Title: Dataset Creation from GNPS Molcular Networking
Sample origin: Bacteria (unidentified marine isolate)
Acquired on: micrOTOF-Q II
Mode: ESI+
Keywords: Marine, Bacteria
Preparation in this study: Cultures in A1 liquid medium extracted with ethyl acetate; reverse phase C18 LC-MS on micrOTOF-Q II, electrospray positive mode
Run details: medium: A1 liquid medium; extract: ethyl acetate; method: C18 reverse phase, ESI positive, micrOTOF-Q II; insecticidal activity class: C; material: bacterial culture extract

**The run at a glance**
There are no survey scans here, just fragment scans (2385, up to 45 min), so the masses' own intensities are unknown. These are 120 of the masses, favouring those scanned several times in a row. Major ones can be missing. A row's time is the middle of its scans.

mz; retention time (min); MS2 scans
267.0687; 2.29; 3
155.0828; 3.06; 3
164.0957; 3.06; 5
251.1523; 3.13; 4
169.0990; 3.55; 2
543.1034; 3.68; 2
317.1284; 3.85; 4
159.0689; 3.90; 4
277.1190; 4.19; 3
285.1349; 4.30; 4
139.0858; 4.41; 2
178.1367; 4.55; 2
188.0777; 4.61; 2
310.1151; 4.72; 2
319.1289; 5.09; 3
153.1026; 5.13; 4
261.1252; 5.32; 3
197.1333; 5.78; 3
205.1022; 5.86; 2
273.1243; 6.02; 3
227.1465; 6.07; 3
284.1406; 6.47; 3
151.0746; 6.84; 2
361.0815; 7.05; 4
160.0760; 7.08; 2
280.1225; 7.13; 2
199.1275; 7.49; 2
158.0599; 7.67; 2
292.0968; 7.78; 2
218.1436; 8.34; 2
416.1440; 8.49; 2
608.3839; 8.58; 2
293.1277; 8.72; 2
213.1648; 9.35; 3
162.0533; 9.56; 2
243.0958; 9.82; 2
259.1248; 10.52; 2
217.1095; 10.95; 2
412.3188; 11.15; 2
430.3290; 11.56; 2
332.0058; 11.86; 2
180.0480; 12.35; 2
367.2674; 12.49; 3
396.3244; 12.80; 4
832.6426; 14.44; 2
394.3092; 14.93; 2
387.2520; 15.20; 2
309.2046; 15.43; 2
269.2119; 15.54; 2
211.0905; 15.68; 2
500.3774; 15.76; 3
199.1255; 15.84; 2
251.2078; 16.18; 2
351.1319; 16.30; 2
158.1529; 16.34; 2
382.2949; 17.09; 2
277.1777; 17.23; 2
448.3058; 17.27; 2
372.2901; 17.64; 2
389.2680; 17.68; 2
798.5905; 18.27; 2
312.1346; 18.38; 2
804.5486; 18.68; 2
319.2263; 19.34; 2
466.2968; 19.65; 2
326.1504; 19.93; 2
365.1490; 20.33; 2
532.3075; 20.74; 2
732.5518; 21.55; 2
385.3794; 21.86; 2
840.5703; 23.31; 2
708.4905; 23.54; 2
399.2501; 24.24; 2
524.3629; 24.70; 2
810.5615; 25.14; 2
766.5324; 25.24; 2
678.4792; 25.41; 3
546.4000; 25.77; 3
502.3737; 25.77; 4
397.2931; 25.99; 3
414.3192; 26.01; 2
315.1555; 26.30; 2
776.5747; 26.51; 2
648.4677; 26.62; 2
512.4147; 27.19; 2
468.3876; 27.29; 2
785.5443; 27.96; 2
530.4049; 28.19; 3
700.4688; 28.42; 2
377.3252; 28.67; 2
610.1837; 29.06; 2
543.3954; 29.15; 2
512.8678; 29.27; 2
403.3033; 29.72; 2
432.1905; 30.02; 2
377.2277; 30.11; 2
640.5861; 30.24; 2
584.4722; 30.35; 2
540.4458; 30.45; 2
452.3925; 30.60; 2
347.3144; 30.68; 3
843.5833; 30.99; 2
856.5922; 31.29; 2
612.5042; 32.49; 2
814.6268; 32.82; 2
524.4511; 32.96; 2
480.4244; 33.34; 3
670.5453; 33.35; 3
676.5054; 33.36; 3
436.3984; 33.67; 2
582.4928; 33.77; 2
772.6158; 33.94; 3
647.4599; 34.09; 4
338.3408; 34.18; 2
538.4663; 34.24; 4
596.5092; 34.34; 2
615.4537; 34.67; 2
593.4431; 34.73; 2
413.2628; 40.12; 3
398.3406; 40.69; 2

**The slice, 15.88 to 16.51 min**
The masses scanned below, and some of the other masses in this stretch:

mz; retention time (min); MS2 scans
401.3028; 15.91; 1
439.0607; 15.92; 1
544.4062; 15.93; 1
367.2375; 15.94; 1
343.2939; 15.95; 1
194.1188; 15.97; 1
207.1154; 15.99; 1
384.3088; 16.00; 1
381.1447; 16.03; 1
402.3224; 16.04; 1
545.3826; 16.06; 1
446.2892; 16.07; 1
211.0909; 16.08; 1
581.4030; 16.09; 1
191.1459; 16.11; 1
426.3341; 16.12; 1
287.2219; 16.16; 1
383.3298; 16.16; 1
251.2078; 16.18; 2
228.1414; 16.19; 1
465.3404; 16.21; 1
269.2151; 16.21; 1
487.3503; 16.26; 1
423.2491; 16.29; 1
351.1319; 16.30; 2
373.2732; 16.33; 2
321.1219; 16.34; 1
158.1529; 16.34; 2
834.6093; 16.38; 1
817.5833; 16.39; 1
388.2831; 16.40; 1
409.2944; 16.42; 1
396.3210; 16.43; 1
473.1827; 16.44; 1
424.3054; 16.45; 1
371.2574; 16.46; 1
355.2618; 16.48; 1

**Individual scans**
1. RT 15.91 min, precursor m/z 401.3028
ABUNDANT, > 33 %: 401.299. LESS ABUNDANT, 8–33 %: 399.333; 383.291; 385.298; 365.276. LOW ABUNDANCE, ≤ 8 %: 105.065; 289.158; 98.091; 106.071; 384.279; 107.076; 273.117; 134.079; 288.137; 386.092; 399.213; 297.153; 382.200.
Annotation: Losses from the precursor: H2O to 383.291. Low-mass fragments fit 105.065 C3H9N2O2+.

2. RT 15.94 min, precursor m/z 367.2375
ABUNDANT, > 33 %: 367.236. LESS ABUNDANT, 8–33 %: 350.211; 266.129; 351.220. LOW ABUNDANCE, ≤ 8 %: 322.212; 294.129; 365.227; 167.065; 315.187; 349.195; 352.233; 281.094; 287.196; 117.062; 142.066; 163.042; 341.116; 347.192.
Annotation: Ion formula probably C23H31N2O2+. Estimated probability 0.84.
Annotated peaks:
- 266.129 = C18H18O2+•
- 350.211 = C23H28NO2+ (loss of NH3)
- 351.220 = C23H29NO2+•
- 367.236 = C23H31N2O2+ precursor

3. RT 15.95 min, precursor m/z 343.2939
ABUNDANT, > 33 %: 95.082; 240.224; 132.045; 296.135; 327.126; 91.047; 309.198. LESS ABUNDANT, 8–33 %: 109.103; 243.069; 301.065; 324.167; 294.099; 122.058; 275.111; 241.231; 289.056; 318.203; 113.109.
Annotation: Ion formula probably C19H39N2O3+. This scan alone may not settle the call. Much of the strong signal is not assigned to this ion.

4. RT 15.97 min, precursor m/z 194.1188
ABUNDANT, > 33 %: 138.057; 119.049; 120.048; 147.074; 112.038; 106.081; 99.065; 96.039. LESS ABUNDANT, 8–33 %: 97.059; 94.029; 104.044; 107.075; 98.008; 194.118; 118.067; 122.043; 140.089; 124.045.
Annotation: Losses from the precursor: C4H8 to 138.057. Low-mass fragments fit 94.029 C5H4NO+.

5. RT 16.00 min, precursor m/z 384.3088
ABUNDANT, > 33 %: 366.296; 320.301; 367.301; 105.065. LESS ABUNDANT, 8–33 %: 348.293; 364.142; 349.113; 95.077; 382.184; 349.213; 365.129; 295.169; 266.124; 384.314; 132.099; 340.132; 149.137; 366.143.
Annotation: Losses from the precursor: H2O to 366.296. Low-mass fragments fit 105.065 C3H9N2O2+.

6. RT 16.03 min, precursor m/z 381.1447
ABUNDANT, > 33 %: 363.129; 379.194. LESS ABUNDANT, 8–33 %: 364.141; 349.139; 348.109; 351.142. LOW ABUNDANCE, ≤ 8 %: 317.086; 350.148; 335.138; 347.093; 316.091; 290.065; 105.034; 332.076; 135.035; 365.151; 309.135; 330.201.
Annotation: Likely formula C21H20N2O5 ([M+H]+, ion C21H21N2O5+).

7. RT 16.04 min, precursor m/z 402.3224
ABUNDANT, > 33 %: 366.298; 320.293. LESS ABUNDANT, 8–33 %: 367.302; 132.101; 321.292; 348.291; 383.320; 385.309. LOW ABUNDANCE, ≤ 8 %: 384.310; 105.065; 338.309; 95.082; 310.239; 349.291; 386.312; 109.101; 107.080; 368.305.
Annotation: Composition C22H44NO5+; not identified further. Estimated probability 0.91.
Annotated peaks:
- 132.101 = C6H14NO2+
- 320.293 = C21H38NO+
- 349.291 = C19H41O5+ (loss of C3H3N)
- 366.298 = C22H40NO3+ (loss of 2 H2O)
- 384.310 = C22H42NO4+ (loss of H2O)

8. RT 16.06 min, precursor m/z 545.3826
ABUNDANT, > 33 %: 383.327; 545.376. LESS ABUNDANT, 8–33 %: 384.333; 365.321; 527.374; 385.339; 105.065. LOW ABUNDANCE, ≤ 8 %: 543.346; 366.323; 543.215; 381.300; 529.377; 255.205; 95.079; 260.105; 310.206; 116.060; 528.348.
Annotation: Ion formula probably C33H53O6+. Estimated probability 0.60.
Annotated peaks:
- 381.300 = C23H41O4+ (loss of C10H12O2)
- 383.327 = C27H43O+ (loss of C6H10O5)
- 527.374 = C33H51O5+ (loss of H2O)
- 545.376 = C33H53O6+ precursor

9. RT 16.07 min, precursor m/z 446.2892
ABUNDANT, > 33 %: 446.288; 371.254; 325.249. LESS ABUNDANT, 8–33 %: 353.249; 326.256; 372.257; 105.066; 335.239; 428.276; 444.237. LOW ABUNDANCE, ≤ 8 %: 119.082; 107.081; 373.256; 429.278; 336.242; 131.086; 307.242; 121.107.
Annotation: Losses from the precursor: H2O to 428.276, C2H5NO2 to 371.254.

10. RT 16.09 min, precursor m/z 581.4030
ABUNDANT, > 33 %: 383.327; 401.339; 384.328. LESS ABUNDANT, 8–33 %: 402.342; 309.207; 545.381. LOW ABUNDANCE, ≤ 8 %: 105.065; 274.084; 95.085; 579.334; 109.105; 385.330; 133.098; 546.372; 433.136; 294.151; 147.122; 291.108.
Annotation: Composition C33H57O8+; not identified further. Estimated probability 0.99. Class: Steroids and steroid derivatives.
Annotated peaks:
- 95.085 = C7H11+
- 309.207 = C18H29O4+
- 383.327 = C27H43O+ (loss of C6H14O7)
- 401.339 = C27H45O2+ (loss of C6H12O6)
- 545.381 = C33H53O6+ (loss of 2 H2O)

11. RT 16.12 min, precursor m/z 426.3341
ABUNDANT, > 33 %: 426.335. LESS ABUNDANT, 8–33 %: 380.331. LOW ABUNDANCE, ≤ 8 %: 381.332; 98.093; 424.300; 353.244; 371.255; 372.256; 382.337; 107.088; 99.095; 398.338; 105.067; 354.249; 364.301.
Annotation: Formula candidates: C28H44NO2+, score 0.12.

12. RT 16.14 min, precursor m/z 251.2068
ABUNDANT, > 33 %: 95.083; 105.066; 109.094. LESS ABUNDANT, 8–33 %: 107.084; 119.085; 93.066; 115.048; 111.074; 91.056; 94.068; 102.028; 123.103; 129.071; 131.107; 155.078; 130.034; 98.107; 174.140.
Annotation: No annotation.

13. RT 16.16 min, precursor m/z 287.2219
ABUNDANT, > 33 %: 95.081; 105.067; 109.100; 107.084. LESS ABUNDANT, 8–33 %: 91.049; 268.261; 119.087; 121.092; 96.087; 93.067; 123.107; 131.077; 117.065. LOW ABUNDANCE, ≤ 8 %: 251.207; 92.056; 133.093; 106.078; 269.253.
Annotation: Composition C16H31O4+; not identified further. Much of the strong signal is not assigned to this ion.

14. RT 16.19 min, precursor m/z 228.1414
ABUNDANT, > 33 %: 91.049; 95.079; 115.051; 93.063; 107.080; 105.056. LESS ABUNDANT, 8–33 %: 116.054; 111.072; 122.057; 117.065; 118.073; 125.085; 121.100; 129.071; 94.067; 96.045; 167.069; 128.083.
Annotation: Low-mass fragments fit 121.100 C9H13+, 117.065 C4H9N2O2+, 107.080 C3H11N2O2+.

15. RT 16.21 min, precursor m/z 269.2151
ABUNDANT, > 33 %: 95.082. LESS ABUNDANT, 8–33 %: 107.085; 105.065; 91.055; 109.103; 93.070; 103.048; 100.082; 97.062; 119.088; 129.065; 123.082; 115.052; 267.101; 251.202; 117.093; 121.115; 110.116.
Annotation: No confident match or formula.

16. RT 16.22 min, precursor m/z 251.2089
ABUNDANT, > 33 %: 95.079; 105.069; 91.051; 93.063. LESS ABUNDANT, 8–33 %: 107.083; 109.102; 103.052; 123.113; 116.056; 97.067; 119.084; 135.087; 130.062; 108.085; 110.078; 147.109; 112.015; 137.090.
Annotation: Not annotated.

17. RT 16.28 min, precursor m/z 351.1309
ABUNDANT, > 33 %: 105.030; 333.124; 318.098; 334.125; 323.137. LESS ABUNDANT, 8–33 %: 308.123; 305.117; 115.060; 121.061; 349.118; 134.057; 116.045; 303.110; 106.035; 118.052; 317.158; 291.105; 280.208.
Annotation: Losses from the precursor: HNCO to 308.123.

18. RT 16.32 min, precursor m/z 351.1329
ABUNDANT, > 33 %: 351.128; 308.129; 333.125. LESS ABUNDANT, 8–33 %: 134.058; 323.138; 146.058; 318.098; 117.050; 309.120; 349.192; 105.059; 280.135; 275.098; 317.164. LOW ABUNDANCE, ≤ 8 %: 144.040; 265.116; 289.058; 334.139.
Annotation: Losses from the precursor: CO to 323.138, C2H2O to 309.120.

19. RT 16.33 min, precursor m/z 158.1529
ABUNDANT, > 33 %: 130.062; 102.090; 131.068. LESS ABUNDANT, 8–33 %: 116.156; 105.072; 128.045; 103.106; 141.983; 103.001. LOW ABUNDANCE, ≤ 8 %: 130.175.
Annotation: Ion formula probably C9H20NO+. This scan alone may not settle the call. Much of the strong signal is not assigned to this ion.

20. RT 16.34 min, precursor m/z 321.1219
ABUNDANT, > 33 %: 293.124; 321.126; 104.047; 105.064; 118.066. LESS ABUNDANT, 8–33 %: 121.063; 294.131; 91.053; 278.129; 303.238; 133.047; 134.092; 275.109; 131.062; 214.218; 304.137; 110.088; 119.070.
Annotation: Losses from the precursor: CO to 293.124. Low-mass fragments fit 118.066 C8H8N+, 105.064 C3H9N2O2+.

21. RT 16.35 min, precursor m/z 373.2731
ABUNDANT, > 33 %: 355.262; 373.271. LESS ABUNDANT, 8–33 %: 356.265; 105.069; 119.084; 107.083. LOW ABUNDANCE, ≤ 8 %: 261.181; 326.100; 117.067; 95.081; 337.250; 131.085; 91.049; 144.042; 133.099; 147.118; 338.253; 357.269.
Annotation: Composition C24H37O3+; not identified further. Estimated probability 0.99. Class: Steroids and steroid derivatives. Possibly formed in the source.
Annotated peaks:
- 105.069 = C8H9+
- 119.084 = C9H11+
- 131.085 = C10H11+
- 337.250 = C24H33O+ (loss of 2 H2O)
- 355.262 = C24H35O2+ (loss of H2O)
- 373.271 = C24H37O3+ precursor

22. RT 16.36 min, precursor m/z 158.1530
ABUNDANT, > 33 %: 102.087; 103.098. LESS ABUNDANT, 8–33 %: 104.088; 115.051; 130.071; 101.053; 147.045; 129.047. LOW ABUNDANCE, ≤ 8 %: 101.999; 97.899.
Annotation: Ion formula probably C9H20NO+. This scan alone may not settle the call. Much of the strong signal is not assigned to this ion.

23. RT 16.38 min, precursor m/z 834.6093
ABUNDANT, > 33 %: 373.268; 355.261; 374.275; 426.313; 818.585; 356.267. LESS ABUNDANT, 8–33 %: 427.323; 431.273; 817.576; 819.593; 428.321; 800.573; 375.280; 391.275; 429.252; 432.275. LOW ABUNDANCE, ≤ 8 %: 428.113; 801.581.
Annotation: Composition C48H84NO10+; not identified further. Estimated probability 0.97.
Annotated peaks:
- 355.261 = C24H35O2+
- 356.267 = C24H36O2+•
- 426.313 = C31H40N+
- 427.323 = C31H41N+•
- 431.273 = C33H35+
- 800.573 = C48H80O9+•
- 817.576 = C48H81O10+ (loss of NH3)
- 818.585 = C48H82O10+•

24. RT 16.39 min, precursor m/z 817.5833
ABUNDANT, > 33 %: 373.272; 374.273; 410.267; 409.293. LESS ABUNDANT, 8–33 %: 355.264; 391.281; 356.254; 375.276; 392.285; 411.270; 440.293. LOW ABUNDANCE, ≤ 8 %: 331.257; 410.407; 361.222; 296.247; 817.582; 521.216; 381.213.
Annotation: Composition C48H81O10+; not identified further. Estimated probability 1.00. Class: Steroids and steroid derivatives.
Annotated peaks:
- 361.222 = C18H33O7+
- 373.272 = C24H37O3+
- 381.213 = C17H33O9+
- 391.281 = C24H39O4+
- 409.293 = C24H41O5+
- 410.267 = C23H38O6+•
- 817.582 = C48H81O10+ precursor

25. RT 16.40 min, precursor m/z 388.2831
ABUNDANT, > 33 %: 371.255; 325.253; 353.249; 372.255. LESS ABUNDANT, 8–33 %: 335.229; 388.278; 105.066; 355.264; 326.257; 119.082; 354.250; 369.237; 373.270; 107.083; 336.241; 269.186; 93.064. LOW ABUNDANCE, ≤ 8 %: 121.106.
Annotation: Ion formula probably C24H38NO3+.

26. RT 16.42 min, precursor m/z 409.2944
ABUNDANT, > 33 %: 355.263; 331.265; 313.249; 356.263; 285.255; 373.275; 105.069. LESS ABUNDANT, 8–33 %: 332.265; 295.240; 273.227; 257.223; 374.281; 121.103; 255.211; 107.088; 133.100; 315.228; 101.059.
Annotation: Losses from the precursor: 3 H2O to 355.263. Low-mass fragments fit 133.100 C10H13+, 105.069 C8H9+.

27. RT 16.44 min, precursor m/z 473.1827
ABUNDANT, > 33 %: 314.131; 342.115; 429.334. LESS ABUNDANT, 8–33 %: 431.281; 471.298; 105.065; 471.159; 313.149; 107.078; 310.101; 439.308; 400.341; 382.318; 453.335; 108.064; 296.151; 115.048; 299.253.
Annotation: Ion formula probably C26H25N4O5+. This scan alone may not settle the call.

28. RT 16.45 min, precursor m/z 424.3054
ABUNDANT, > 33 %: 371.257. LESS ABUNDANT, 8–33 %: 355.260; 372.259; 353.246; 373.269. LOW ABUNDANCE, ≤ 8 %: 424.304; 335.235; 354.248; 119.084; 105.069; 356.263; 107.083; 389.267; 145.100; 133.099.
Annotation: [M+NH4]+ of C24H38O5; probably 3-Dehydrocholic acid, CC(CCC(=O)O)C1CCC2C3C(O)CC4CC(=O)CCC4(C)C3CC(O)C12C or a near isomer. Estimated probability 0.84. Class: Steroids and steroid derivatives.
Annotated peaks:
- 105.069 = C8H9+
- 119.084 = C9H11+
- 335.235 = C24H31O+
- 353.246 = C24H33O2+
- 371.257 = C24H35O3+ (loss of 2 H2O + NH3)
- 424.304 = C24H42NO5+ precursor
Structure candidates for C24H38O5 [M+NH4]+, most likely first:
- 3-Dehydrocholic acid, CC(CCC(=O)O)C1CCC2C3C(O)CC4CC(=O)CCC4(C)C3CC(O)C12C, p=0.37
- none of these, p=0.63

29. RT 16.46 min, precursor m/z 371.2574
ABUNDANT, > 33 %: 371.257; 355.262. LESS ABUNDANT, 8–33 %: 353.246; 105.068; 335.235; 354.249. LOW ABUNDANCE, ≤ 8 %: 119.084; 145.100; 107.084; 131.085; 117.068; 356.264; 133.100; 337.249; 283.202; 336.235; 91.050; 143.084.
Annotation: Composition C24H35O3+; not identified further. Possibly formed in the source.

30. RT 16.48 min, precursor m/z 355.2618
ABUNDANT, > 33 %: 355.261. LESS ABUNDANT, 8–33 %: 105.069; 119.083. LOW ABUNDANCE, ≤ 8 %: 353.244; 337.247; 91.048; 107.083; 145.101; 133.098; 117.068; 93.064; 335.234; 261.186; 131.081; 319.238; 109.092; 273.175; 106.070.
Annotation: Composition C24H35O2+; not identified further. Possibly formed in the source.

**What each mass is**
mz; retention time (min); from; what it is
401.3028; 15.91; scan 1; unassigned
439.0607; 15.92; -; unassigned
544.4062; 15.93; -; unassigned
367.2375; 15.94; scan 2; tentatively C23H31N2O2+
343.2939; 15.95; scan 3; tentatively C19H39N2O3+ (the spectrum may be mixed)
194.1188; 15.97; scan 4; unassigned
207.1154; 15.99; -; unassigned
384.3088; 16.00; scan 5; unassigned
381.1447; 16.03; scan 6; probably C21H20N2O5 [M+H]+
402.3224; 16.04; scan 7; C22H44NO5+
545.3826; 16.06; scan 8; tentatively C33H53O6+
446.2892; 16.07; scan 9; unassigned
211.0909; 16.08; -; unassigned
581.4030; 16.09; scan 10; C33H57O8+
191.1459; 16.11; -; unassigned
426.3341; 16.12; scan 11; unassigned
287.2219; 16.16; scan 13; probably C16H31O4+ (the spectrum may be mixed)
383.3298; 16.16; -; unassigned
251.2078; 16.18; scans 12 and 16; unassigned
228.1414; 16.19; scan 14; unassigned
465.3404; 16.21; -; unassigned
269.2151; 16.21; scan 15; unassigned
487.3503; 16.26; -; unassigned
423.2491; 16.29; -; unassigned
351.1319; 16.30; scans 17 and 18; unassigned
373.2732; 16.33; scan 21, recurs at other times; C24H37O3+ (perhaps background, or a peak's tail)
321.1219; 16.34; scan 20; unassigned
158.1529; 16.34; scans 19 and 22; tentatively C9H20NO+ (the spectrum may be mixed)
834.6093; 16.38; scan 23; C48H84NO10+
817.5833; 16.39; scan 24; C48H81O10+
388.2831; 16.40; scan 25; tentatively C24H38NO3+
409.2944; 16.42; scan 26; unassigned
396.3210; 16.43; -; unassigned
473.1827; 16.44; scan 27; tentatively C26H25N4O5+
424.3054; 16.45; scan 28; likely 3-Dehydrocholic acid or an isomer, C24H38O5 [M+NH4]+
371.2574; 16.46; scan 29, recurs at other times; probably C24H35O3+ (perhaps background, or a peak's tail)
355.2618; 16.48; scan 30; probably C24H35O2+